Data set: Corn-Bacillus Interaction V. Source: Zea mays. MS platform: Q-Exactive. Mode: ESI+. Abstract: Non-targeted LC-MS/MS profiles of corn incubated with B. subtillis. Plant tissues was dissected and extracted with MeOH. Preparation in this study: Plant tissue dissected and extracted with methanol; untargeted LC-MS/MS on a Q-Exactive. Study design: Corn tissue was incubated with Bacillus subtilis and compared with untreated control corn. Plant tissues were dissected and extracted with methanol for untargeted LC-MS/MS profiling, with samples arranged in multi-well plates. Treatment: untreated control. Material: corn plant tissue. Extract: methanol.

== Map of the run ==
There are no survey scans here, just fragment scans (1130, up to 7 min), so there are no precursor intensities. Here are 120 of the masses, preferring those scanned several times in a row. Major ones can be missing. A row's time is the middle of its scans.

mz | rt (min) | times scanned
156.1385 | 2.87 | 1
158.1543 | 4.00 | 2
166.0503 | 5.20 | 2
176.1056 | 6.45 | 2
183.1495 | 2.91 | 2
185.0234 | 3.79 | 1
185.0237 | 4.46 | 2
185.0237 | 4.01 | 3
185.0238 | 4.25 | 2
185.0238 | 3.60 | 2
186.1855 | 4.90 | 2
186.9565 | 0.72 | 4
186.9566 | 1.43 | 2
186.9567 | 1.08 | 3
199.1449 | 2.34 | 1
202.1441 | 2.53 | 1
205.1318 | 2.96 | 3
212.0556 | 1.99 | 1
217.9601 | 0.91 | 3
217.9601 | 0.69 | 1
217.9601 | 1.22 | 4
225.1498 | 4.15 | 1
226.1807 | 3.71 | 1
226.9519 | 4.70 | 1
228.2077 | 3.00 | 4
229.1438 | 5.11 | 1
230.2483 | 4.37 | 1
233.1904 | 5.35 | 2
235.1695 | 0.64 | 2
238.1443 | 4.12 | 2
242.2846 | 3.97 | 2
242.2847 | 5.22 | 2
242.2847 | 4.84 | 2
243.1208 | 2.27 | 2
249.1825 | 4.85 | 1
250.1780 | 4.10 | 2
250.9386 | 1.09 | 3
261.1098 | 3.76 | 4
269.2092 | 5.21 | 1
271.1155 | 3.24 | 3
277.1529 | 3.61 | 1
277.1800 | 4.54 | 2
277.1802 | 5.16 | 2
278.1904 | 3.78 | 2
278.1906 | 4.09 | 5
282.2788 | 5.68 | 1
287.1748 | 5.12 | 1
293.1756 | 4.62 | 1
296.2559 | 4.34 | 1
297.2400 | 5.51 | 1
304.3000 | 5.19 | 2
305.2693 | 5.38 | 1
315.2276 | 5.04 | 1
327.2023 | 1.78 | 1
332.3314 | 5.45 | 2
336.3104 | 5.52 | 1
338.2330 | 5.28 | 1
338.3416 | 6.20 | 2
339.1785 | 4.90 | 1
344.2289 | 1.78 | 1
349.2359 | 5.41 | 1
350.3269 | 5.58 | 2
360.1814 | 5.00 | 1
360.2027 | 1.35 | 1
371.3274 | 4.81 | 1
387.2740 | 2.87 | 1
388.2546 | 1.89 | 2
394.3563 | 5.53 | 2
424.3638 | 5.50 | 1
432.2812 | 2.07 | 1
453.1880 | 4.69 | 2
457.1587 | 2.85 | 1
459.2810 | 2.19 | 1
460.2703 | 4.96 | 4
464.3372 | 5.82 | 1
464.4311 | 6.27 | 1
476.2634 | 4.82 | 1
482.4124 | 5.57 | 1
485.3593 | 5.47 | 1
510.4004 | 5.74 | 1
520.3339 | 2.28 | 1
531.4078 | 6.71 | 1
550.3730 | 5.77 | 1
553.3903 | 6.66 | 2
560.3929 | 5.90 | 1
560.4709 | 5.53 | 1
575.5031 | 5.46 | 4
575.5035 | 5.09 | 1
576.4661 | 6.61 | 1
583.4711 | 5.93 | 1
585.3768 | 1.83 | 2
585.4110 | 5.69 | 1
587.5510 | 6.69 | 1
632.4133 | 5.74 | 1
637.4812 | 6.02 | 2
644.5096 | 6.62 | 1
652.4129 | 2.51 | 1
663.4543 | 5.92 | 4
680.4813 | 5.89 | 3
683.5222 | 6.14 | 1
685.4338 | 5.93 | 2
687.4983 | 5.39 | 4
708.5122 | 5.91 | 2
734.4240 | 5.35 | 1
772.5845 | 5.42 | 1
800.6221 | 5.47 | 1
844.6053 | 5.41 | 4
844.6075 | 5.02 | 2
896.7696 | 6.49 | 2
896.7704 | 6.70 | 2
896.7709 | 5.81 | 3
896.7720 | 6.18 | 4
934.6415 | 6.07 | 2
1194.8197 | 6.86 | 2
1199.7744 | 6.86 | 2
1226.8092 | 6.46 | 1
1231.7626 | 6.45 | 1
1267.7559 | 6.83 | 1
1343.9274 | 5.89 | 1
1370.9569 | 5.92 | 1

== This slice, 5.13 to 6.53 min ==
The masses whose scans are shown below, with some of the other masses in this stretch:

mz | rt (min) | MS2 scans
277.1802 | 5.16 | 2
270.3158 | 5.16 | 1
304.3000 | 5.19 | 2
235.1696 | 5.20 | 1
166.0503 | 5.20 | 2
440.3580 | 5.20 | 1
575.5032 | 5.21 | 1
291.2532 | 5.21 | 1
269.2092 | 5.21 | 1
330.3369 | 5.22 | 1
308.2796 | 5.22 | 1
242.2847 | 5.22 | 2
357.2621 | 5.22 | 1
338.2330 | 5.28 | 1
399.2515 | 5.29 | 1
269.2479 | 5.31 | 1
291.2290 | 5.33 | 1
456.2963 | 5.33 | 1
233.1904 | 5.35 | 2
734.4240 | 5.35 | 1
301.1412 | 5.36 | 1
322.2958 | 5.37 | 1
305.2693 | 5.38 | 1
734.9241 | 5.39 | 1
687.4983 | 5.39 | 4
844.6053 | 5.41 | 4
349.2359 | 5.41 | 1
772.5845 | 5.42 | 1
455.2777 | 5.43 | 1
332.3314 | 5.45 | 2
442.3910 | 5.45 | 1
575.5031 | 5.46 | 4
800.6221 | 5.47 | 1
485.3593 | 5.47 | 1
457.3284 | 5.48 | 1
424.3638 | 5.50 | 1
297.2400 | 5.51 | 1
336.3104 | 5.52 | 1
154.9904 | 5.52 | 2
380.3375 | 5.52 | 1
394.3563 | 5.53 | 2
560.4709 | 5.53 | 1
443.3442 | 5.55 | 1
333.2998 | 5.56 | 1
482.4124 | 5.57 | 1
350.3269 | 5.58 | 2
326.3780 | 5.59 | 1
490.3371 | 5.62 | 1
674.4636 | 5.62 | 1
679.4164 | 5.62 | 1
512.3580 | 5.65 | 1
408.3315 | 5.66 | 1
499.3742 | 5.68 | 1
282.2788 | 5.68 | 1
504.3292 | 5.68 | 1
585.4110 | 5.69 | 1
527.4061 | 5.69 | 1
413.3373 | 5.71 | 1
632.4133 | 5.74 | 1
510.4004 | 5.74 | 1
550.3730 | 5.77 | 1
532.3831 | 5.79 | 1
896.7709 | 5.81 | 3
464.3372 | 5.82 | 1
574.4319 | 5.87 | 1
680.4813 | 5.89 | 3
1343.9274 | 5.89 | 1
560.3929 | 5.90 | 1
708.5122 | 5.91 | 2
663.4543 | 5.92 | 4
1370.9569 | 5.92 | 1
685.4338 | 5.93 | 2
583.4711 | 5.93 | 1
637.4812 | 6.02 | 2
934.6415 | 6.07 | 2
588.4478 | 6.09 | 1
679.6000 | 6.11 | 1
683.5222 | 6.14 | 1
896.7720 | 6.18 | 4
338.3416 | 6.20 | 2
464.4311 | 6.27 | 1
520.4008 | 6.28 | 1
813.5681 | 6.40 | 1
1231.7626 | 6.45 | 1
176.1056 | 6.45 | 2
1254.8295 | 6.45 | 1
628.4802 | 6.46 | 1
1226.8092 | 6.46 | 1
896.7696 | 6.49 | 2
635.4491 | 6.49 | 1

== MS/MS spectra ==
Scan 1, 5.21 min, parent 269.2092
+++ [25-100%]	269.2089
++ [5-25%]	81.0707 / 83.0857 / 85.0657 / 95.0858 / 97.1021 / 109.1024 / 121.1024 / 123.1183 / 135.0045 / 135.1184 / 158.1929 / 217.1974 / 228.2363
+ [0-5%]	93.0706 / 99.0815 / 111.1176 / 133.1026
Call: No annotation.

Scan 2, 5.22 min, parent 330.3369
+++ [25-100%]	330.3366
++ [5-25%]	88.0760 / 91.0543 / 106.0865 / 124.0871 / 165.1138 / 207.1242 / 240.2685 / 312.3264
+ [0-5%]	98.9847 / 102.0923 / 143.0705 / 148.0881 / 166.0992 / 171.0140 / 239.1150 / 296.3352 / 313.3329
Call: The ion is C20H44NO2+. This scan alone may not settle the call.

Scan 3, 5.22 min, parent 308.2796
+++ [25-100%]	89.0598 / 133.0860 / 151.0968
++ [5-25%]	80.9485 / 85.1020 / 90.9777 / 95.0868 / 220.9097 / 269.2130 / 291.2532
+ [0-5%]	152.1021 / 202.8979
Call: Tentatively 2-[2-(2-decoxyethoxy)ethoxy]ethanol, CCCCCCCCCCOCCOCCOCCO or a related isomer (C16H34O4, [M+NH4]+). Estimated probability 0.54. Likely class: Organooxygen compounds.
Peak formulas, by exact mass:
m/z 291.2532 C16H35O4+
m/z 151.0968 C6H15O4+
m/z 95.0868 C7H11+
m/z 85.1020 C6H13+

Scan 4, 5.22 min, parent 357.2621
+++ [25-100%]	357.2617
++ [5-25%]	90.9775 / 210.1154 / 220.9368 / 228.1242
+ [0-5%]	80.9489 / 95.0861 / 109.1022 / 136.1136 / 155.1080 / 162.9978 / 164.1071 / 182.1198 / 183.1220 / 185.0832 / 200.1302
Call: Best ion formula, uncertain: C20H37O5+. This scan alone may not settle the call.

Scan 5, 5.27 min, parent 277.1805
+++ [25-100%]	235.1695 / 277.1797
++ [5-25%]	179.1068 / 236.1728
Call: C17H25O3+; most likely C17H24O3 as [M+H]+. No structure assigned. Estimated probability 0.84.
Peak formulas, by exact mass:
m/z 277.1797 C17H25O3+ (precursor)
m/z 235.1695 C15H23O2+
m/z 179.1068 C11H15O2+
Candidates for C17H24O3 [M+H]+, with the chance of each:
(2,6-ditert-butyl-4-formylphenyl) acetate, CC(=O)Oc1c(C(C)(C)C)cc(C=O)cc1C(C)(C)C 17%
(2,4-ditert-butyl-6-formylphenyl) acetate, CC(=O)Oc1c(C=O)cc(C(C)(C)C)cc1C(C)(C)C 3%
other 80%

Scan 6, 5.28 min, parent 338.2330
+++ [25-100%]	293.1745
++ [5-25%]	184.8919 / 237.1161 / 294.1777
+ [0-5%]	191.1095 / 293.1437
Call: Best ion formula, uncertain: C19H32NO4+. Another ion of the same compound would help confirm this. Estimated probability 0.66.
Peak formulas, by exact mass:
m/z 293.1745 C17H25O4+

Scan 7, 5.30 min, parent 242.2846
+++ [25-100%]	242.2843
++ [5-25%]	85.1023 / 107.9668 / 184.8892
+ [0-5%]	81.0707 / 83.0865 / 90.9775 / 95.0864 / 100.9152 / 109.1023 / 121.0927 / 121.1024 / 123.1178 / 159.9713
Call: Best ion formula, uncertain: C16H36N+.

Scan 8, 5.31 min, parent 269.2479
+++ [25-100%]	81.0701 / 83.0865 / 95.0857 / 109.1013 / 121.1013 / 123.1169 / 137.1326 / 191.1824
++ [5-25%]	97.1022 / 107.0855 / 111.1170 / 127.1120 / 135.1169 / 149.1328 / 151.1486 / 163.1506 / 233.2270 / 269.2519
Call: C17H33O2+; most likely C17H32O2 as [M+H]+. No structure assigned. Estimated probability 0.83.
Peak formulas, by exact mass:
m/z 233.2270 C17H29+
m/z 151.1486 C11H19+
m/z 137.1326 C10H17+
m/z 135.1169 C10H15+
m/z 127.1120 C8H15O+
m/z 123.1169 C9H15+
m/z 121.1013 C9H13+
m/z 111.1170 C8H15+
m/z 109.1013 C8H13+
m/z 107.0855 C8H11+
m/z 97.1022 C7H13+
m/z 95.0857 C7H11+
m/z 83.0865 C6H11+
m/z 81.0701 C6H9+

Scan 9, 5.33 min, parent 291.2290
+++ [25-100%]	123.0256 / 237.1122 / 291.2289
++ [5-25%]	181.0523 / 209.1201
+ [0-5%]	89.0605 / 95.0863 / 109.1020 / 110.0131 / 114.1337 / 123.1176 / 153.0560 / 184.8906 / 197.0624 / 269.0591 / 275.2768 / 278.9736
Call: Elutes with scan 8, and the two masses fit one molecule, C17H32O2, as [M+H]+ there and [M+Na]+ here. That would make the ion C17H32NaO2+.

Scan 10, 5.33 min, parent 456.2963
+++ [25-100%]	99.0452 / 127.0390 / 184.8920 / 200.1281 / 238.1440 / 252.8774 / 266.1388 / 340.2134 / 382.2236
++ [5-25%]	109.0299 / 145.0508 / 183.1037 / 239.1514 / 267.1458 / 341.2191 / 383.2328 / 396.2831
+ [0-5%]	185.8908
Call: Best ion formula, uncertain: C24H42NO7+. Estimated probability 0.77.
Peak formulas, by exact mass:
m/z 383.2328 C20H33NO6+•
m/z 382.2236 C20H32NO6+
m/z 340.2134 C18H30NO5+
m/z 267.1458 C11H23O7+
m/z 266.1388 C14H20NO4+
m/z 239.1514 C13H21NO3+•
m/z 238.1440 C13H20NO3+
m/z 200.1281 C10H18NO3+
m/z 145.0508 C6H9O4+
m/z 127.0390 C6H7O3+
m/z 99.0452 C5H7O2+

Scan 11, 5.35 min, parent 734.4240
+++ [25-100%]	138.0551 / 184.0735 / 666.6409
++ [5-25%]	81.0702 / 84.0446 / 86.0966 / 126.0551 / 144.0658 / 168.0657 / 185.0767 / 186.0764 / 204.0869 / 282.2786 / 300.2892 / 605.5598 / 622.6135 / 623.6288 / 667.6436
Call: Not annotated.

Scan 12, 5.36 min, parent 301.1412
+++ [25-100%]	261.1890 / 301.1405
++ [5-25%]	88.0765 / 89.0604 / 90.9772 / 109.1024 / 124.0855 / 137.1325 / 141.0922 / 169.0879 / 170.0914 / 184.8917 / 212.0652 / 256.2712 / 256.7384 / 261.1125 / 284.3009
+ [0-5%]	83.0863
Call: No confident match or formula.

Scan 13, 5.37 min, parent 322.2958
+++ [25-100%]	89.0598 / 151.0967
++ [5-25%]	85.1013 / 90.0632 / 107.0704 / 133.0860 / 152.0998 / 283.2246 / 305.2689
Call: Tentatively 2-[2-(2-undecoxyethoxy)ethoxy]ethanol, CCCCCCCCCCCOCCOCCOCCO or a related isomer (C17H36O4, [M+NH4]+). Estimated probability 0.68. Likely class: Organooxygen compounds.
Peak formulas, by exact mass:
m/z 305.2689 C17H37O4+
m/z 151.0967 C6H15O4+
m/z 107.0704 C4H11O3+
m/z 85.1013 C6H13+

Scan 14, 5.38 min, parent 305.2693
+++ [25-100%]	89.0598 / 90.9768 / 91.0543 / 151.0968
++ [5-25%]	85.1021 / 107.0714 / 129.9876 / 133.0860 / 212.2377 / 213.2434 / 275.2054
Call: Elutes with scan 13, and the two masses fit one molecule, C17H36O4, as [M+NH4]+ there and [M+H]+ here. Likely 2-[2-(2-undecoxyethoxy)ethoxy]ethanol, CCCCCCCCCCCOCCOCCOCCO or a close isomer (C17H36O4, [M+H]+). Estimated probability 0.74. Likely class: Organooxygen compounds.
Peak formulas, by exact mass:
m/z 151.0968 C6H15O4+
m/z 107.0714 C4H11O3+
m/z 91.0543 C7H7+
m/z 85.1021 C6H13+

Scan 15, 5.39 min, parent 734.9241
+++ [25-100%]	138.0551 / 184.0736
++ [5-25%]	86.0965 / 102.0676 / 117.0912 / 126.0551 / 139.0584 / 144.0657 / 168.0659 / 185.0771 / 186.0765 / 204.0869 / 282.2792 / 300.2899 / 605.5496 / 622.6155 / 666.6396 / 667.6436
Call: Not annotated.

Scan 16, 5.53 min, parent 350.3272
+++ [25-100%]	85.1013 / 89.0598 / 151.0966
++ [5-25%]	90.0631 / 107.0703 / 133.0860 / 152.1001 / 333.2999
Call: Tentatively 2-[2-(2-tridecoxyethoxy)ethoxy]ethanol, CCCCCCCCCCCCCOCCOCCOCCO or a related isomer (C19H40O4, [M+NH4]+). Estimated probability 0.56. Likely class: Organooxygen compounds.
Peak formulas, by exact mass:
m/z 333.2999 C19H41O4+
m/z 151.0966 C6H15O4+
m/z 107.0703 C4H11O3+
m/z 85.1013 C6H13+

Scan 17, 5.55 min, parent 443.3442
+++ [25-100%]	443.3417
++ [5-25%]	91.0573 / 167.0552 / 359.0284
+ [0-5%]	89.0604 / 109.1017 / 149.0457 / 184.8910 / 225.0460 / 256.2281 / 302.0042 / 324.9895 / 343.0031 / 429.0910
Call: Likely siloxane background ion. Estimated probability 0.95.

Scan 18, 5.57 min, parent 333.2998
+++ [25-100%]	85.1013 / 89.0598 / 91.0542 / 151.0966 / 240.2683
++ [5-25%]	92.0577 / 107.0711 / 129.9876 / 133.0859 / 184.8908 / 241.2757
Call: Elutes with scan 16, and together they fit one molecule, C19H40O4, as [M+NH4]+ there and [M+H]+ here. Tentatively 2-[2-(2-tridecoxyethoxy)ethoxy]ethanol, CCCCCCCCCCCCCOCCOCCOCCO or a related isomer (C19H40O4, [M+H]+). Estimated probability 0.60. Likely class: Organooxygen compounds.
Peak formulas, by exact mass:
m/z 151.0966 C6H15O4+
m/z 107.0711 C4H11O3+
m/z 91.0542 C7H7+
m/z 85.1013 C6H13+

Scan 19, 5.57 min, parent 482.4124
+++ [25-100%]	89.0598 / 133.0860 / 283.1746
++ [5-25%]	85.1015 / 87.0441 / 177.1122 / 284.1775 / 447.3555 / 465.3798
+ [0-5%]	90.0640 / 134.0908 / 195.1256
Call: No confident match or formula.

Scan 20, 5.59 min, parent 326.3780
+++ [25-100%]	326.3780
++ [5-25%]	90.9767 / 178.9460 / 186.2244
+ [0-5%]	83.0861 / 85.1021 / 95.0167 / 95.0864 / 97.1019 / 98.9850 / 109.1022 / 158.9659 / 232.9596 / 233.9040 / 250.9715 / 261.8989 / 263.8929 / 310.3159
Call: Best ion formula, uncertain: C22H48N+. This spectrum alone may not be enough to confirm it.

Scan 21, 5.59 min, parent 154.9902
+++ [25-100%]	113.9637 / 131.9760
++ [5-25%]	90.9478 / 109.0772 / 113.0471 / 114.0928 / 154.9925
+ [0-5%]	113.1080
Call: Likely inorganic or metal-containing ion. Estimated probability 0.80.

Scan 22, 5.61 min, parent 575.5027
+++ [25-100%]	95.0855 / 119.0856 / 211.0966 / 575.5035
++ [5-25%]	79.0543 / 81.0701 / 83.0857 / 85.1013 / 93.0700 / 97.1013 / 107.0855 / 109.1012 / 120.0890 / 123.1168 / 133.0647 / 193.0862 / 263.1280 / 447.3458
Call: Best ion formula, uncertain: C37H67O4+.
Peak formulas, by exact mass:
m/z 575.5035 C37H67O4+ (precursor)
m/z 447.3458 C28H47O4+
m/z 211.0966 C11H15O4+
m/z 193.0862 C11H13O3+
m/z 133.0647 C9H9O+
m/z 123.1168 C9H15+
m/z 119.0856 C9H11+
m/z 109.1012 C8H13+
m/z 107.0855 C8H11+
m/z 97.1013 C7H13+
m/z 95.0855 C7H11+
m/z 93.0700 C7H9+
m/z 85.1013 C6H13+
m/z 83.0857 C6H11+
m/z 81.0701 C6H9+
m/z 79.0543 C6H7+

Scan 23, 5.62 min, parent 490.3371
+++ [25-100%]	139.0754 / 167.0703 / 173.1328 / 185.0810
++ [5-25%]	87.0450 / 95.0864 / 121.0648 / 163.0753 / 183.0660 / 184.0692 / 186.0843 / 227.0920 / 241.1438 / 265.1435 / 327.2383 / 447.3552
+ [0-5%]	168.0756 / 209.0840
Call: C25H48NO8+; most likely C25H44O8 as [M+NH4]+. No structure assigned. This scan alone may not settle the call. Estimated probability 0.85.
Peak formulas, by exact mass:
m/z 265.1435 C15H21O4+
m/z 241.1438 C13H21O4+
m/z 227.0920 C11H15O5+
m/z 185.0810 C9H13O4+
m/z 183.0660 C9H11O4+
m/z 173.1328 C13H17+
m/z 167.0703 C9H11O3+
m/z 163.0753 C10H11O2+
m/z 139.0754 C8H11O2+
m/z 121.0648 C8H9O+
m/z 95.0864 C7H11+
m/z 87.0450 C4H7O2+

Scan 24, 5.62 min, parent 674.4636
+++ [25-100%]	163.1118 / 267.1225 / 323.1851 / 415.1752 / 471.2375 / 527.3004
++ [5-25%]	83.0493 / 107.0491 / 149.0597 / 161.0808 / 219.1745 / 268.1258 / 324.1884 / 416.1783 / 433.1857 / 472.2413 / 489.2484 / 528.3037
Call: Likely CC(C)(C)c1cc(CCC(=O)OCC(CO)(CO)COC(=O)CCc2cc(C(C)(C)C)c(O)c(C(C)(C)C)c2)cc(C(C)(C)C)c1O (C39H60O8, [M+NH4]+). Estimated probability 0.75. Likely class: Benzene and substituted derivatives.
Peak formulas, by exact mass:
m/z 489.2484 C27H37O8+
m/z 433.1857 C23H29O8+
m/z 323.1851 C18H27O5+
m/z 267.1225 C14H19O5+
m/z 219.1745 C15H23O+
m/z 163.1118 C11H15O+
m/z 161.0808 C7H13O4+
m/z 149.0597 C9H9O2+
m/z 107.0491 C7H7O+ hydroxybenzyl
m/z 83.0493 C5H7O+
Candidates for C39H60O8 [M+NH4]+, with the chance of each:
CC(C)(C)c1cc(CCC(=O)OCC(CO)(CO)COC(=O)CCc2cc(C(C)(C)C)c(O)c(C(C)(C)C)c2)cc(C(C)(C)C)c1O 75%
other 25%

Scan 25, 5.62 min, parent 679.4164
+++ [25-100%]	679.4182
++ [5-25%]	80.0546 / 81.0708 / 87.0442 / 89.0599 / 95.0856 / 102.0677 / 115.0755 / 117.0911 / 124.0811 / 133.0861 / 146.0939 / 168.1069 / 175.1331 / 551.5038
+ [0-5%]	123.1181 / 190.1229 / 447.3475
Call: Elutes with scan 24, and together they fit one molecule, C39H60O8, as [M+NH4]+ there and [M+Na]+ here. The ion is then C39H60NaO8+.
Peak formulas, by exact mass:
m/z 679.4182 C39H60NaO8+ (precursor)
m/z 175.1331 C9H19O3+
m/z 123.1181 C9H15+
m/z 117.0911 C6H13O2+
m/z 115.0755 C6H11O2+
m/z 95.0856 C7H11+
m/z 87.0442 C4H7O2+
m/z 81.0708 C6H9+

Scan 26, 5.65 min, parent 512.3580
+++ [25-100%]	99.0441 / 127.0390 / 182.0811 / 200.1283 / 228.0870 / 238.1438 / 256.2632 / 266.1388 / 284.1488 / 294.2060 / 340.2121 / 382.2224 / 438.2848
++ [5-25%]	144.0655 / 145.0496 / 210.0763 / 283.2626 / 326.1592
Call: Best ion formula, uncertain: C28H50NO7+. Estimated probability 0.64.
Peak formulas, by exact mass:
m/z 438.2848 C24H40NO6+
m/z 382.2224 C20H32NO6+
m/z 340.2121 C18H30NO5+
m/z 326.1592 C16H24NO6+
m/z 294.2060 C17H28NO3+
m/z 284.1488 C14H22NO5+
m/z 283.2626 C18H35O2+
m/z 266.1388 C14H20NO4+
m/z 256.2632 C16H34NO+
m/z 238.1438 C13H20NO3+
m/z 228.0870 C10H14NO5+
m/z 210.0763 C10H12NO4+
m/z 200.1283 C10H18NO3+
m/z 182.0811 C9H12NO3+
m/z 145.0496 C6H9O4+
m/z 144.0655 C6H10NO3+
m/z 127.0390 C6H7O3+
m/z 99.0441 C5H7O2+

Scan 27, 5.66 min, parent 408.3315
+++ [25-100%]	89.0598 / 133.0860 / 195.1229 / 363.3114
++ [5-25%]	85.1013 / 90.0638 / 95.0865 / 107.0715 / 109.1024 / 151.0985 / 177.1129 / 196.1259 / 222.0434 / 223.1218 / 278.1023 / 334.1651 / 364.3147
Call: Tentatively 2-[2-[2-(2-dodecoxyethoxy)ethoxy]ethoxy]ethyl formate, CCCCCCCCCCCCOCCOCCOCCOCCOC=O or a related isomer (C21H42O6, [M+NH4]+). Estimated probability 0.54. Likely class: Carboxylic acids and derivatives.
Peak formulas, by exact mass:
m/z 363.3114 C20H43O5+
m/z 195.1229 C8H19O5+
m/z 109.1024 C8H13+
m/z 107.0715 C4H11O3+
m/z 95.0865 C7H11+
m/z 85.1013 C6H13+

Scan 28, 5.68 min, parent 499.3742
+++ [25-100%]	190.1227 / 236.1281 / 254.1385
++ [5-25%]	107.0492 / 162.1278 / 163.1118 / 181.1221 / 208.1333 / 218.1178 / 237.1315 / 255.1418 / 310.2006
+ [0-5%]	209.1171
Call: Best ion formula, uncertain: C27H51N2O6+. Estimated probability 0.61.
Peak formulas, by exact mass:
m/z 310.2006 C17H28NO4+
m/z 254.1385 C13H20NO4+
m/z 236.1281 C13H18NO3+
m/z 218.1178 C13H16NO2+
m/z 209.1171 C12H17O3+
m/z 208.1333 C12H18NO2+
m/z 190.1227 C12H16NO+
m/z 181.1221 C11H17O2+
m/z 163.1118 C11H15O+
m/z 162.1278 C11H16N+
m/z 107.0492 C7H7O+

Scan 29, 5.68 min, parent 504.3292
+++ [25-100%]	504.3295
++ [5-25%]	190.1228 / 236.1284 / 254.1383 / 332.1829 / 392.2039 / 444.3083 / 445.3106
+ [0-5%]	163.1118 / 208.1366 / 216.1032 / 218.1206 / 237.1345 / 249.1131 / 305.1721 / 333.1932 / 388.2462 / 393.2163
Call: Best ion formula, uncertain: C27H47NNaO6+. Estimated probability 0.61.
Peak formulas, by exact mass:
m/z 504.3295 C27H47NNaO6+ (precursor)
m/z 444.3083 C25H43NNaO4+
m/z 392.2039 C19H31NNaO6+
m/z 388.2462 C21H35NNaO4+
m/z 333.1932 C17H28NNaO4+•
m/z 332.1829 C17H27NNaO4+
m/z 305.1721 C16H26NaO4+
m/z 249.1131 C14H17O4+
m/z 236.1284 C13H18NO3+
m/z 216.1032 C13H14NO2+
m/z 190.1228 C12H16NO+
m/z 163.1118 C11H15O+

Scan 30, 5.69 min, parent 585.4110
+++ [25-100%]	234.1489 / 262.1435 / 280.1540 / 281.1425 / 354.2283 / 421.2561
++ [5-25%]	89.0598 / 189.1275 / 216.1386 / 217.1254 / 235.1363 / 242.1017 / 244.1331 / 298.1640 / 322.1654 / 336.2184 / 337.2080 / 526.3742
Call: Formula candidates: C31H57N2O8+ 0.18.

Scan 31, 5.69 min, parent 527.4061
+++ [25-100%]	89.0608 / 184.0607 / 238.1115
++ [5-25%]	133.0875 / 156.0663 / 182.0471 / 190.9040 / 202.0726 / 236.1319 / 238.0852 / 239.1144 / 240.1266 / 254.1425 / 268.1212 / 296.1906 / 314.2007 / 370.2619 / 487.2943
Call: No annotation.

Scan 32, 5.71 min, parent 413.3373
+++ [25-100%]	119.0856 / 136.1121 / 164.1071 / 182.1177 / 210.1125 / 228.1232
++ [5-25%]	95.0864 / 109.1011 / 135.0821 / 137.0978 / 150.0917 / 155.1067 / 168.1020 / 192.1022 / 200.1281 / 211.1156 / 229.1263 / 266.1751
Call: Best ion formula, uncertain: C23H45N2O4+. Estimated probability 0.78.
Peak formulas, by exact mass:
m/z 228.1232 C11H18NO4+
m/z 210.1125 C11H16NO3+
m/z 200.1281 C10H18NO3+
m/z 192.1022 C11H14NO2+
m/z 182.1177 C10H16NO2+
m/z 168.1020 C9H14NO2+
m/z 164.1071 C10H14NO+
m/z 155.1067 C9H15O2+
m/z 150.0917 C9H12NO+
m/z 136.1121 C9H14N+
m/z 119.0856 C9H11+
m/z 109.1011 C8H13+
m/z 95.0864 C7H11+

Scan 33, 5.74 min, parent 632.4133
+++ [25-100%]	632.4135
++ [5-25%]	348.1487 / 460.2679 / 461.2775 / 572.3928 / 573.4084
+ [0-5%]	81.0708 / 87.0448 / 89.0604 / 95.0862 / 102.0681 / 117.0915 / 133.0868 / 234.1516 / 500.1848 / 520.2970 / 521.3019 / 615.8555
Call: C34H59NNaO8+; most likely C34H59NO8 as [M+Na]+. No structure assigned. Estimated probability 0.79.
Peak formulas, by exact mass:
m/z 632.4135 C34H59NNaO8+ (precursor)
m/z 572.3928 C32H55NNaO6+
m/z 461.2775 C24H40NNaO6+•
m/z 460.2679 C24H39NNaO6+
m/z 117.0915 C6H13O2+
m/z 95.0862 C7H11+
m/z 87.0448 C4H7O2+
m/z 81.0708 C6H9+

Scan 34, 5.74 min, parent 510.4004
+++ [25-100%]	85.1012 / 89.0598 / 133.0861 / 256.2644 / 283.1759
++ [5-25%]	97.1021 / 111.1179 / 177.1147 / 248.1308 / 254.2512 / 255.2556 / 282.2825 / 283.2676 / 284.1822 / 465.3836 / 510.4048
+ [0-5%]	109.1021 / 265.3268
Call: Best ion formula, uncertain: C26H56NO8+. Estimated probability 0.78.
Peak formulas, by exact mass:
m/z 510.4048 C26H56NO8+ (precursor)
m/z 283.1759 C12H27O7+
m/z 256.2644 C16H34NO+
m/z 177.1147 C11H15NO+•
m/z 133.0861 C6H13O3+
m/z 111.1179 C8H15+
m/z 109.1021 C8H13+
m/z 97.1021 C7H13+
m/z 89.0598 C4H9O2+
m/z 85.1012 C6H13+

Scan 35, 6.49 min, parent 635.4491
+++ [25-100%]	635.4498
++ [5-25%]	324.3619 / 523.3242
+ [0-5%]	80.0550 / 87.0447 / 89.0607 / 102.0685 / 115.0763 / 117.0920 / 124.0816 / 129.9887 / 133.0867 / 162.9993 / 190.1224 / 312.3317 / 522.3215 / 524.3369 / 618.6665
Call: Best ion formula, uncertain: C35H64NaO8+. This scan alone may not settle the call.

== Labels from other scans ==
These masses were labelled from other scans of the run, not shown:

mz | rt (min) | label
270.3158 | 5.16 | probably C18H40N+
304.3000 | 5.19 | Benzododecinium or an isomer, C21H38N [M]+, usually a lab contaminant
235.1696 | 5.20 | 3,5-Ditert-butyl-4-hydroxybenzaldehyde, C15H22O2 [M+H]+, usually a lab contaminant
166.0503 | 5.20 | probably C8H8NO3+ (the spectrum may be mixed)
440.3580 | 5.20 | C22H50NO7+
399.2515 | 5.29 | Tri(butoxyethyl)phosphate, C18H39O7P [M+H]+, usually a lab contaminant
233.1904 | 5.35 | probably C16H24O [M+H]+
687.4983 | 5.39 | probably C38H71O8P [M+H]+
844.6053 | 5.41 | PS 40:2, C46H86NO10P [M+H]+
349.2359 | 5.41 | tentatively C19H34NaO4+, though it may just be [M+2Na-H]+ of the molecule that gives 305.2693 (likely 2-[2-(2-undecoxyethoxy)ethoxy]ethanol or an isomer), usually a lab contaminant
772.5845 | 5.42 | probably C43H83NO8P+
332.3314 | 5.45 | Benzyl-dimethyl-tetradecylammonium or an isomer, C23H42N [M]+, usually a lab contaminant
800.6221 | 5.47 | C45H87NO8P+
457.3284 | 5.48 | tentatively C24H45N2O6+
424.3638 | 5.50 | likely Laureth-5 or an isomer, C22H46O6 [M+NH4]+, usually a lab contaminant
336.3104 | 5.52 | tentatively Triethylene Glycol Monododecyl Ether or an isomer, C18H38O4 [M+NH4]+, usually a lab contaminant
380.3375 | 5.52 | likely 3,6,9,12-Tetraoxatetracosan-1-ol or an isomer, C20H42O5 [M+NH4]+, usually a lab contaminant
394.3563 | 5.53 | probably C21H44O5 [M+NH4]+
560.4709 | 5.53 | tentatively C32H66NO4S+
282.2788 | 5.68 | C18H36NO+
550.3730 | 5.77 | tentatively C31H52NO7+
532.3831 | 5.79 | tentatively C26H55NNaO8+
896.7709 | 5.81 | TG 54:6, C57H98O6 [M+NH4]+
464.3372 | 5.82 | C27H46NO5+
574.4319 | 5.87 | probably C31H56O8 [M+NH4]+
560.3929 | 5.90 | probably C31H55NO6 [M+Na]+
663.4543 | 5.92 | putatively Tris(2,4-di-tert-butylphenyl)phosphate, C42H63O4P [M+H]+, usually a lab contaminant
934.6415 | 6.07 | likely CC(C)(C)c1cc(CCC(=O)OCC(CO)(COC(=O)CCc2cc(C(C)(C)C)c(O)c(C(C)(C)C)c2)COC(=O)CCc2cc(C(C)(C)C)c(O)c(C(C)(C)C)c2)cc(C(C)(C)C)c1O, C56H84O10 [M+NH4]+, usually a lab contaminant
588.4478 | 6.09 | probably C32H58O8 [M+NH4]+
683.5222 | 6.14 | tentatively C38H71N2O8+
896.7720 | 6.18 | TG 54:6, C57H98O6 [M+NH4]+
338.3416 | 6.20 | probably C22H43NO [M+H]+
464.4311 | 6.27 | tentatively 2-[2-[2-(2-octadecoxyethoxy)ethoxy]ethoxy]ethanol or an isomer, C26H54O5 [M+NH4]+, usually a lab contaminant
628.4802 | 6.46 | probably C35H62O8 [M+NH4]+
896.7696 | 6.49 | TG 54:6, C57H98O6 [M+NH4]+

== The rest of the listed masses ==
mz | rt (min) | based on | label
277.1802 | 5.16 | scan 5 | probably C17H24O3 [M+H]+
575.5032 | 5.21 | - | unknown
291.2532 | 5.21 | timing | probably [M+H]+ of the molecule that gives 308.2796 (tentatively 2-[2-(2-decoxyethoxy)ethoxy]ethanol or an isomer), usually a lab contaminant
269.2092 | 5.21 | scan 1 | unknown
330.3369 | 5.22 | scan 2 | probably C20H44NO2+
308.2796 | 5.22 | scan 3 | tentatively 2-[2-(2-decoxyethoxy)ethoxy]ethanol or an isomer, C16H34O4 [M+NH4]+, usually a lab contaminant
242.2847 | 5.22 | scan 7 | tentatively C16H36N+
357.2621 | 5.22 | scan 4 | tentatively C20H37O5+
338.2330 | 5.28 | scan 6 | tentatively C19H32NO4+
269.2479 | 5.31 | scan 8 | probably C17H32O2 [M+H]+
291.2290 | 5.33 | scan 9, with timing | probably [M+Na]+ of the molecule that gives 269.2479 (C17H32O2)
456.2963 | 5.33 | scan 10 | tentatively C24H42NO7+
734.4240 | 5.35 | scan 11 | unknown
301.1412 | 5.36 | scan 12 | unknown
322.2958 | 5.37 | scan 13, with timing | probably [M+NH4]+ of the molecule that gives 305.2693 (likely 2-[2-(2-undecoxyethoxy)ethoxy]ethanol or an isomer), usually a lab contaminant
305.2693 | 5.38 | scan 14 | likely 2-[2-(2-undecoxyethoxy)ethoxy]ethanol or an isomer, C17H36O4 [M+H]+, usually a lab contaminant
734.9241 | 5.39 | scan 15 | unknown
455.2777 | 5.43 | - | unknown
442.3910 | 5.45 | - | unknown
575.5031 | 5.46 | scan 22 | tentatively C37H67O4+
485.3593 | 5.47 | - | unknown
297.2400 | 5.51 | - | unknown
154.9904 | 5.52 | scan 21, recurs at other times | probably an inorganic or metal-containing ion (perhaps background, or a peak's tail)
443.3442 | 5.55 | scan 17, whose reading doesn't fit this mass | unknown
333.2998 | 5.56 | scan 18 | tentatively 2-[2-(2-tridecoxyethoxy)ethoxy]ethanol or an isomer, C19H40O4 [M+H]+, usually a lab contaminant
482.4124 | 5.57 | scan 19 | unknown
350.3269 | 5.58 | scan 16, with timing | probably [M+NH4]+ of the molecule that gives 333.2998 (tentatively 2-[2-(2-tridecoxyethoxy)ethoxy]ethanol or an isomer), usually a lab contaminant
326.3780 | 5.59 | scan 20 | tentatively C22H48N+
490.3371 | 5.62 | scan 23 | probably C25H44O8 [M+NH4]+
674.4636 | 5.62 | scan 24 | likely CC(C)(C)c1cc(CCC(=O)OCC(CO)(CO)COC(=O)CCc2cc(C(C)(C)C)c(O)c(C(C)(C)C)c2)cc(C(C)(C)C)c1O, C39H60O8 [M+NH4]+, usually a lab contaminant
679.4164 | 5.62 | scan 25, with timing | probably [M+Na]+ of the molecule that gives 674.4636 (C39H60O8), usually a lab contaminant
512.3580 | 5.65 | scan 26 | tentatively C28H50NO7+
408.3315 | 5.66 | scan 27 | tentatively 2-[2-[2-(2-dodecoxyethoxy)ethoxy]ethoxy]ethyl formate or an isomer, C21H42O6 [M+NH4]+, usually a lab contaminant
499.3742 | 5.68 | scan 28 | tentatively C27H51N2O6+
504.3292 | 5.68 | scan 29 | tentatively C27H47NNaO6+
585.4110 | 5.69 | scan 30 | unknown
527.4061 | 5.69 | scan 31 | unknown
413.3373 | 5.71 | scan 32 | tentatively C23H45N2O4+
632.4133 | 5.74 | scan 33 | probably C34H59NO8 [M+Na]+
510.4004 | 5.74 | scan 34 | tentatively C26H56NO8+
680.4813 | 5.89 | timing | probably [M+NH4]+ of the molecule that gives 663.4543 (putatively Tris(2,4-di-tert-butylphenyl)phosphate), usually a lab contaminant
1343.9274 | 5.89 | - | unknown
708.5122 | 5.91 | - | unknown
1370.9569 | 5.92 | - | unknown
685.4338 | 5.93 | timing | probably [M+Na]+ of the molecule that gives 663.4543 (putatively Tris(2,4-di-tert-butylphenyl)phosphate), usually a lab contaminant
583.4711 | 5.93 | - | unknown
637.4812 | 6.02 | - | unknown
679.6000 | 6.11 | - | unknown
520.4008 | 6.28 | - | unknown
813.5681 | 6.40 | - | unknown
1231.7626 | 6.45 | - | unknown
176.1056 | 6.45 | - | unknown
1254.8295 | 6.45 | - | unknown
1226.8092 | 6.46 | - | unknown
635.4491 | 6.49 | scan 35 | tentatively C35H64NaO8+

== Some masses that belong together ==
- At 5.22 min, 2 masses probably come from one molecule, tentatively 2-[2-(2-decoxyethoxy)ethoxy]ethanol or an isomer (C16H34O4), usually a lab contaminant: 308.2796 [M+NH4]+ and 291.2532 [M+H]+.
- At 5.31 min, 2 masses probably come from one molecule, C17H32O2: 269.2479 [M+H]+ and 291.2290 [M+Na]+.
- At 5.38 min, 2 masses probably come from one molecule, likely 2-[2-(2-undecoxyethoxy)ethoxy]ethanol or an isomer (C17H36O4), usually a lab contaminant: 305.2693 [M+H]+ and 322.2958 [M+NH4]+.
- At 5.56 min, 2 masses probably come from one molecule, tentatively 2-[2-(2-tridecoxyethoxy)ethoxy]ethanol or an isomer (C19H40O4), usually a lab contaminant: 333.2998 [M+H]+ and 350.3269 [M+NH4]+.
- At 5.62 min, 2 masses probably come from one molecule, likely CC(C)(C)c1cc(CCC(=O)OCC(CO)(CO)COC(=O)CCc2cc(C(C)(C)C)c(O)c(C(C)(C)C)c2)cc(C(C)(C)C)c1O (C39H60O8), usually a lab contaminant: 674.4636 [M+NH4]+ and 679.4164 [M+Na]+.
- At 5.92 min, 3 masses probably come from one molecule, putatively Tris(2,4-di-tert-butylphenyl)phosphate (C42H63O4P), usually a lab contaminant: 663.4543 [M+H]+, 685.4338 [M+Na]+ and 680.4813 [M+NH4]+.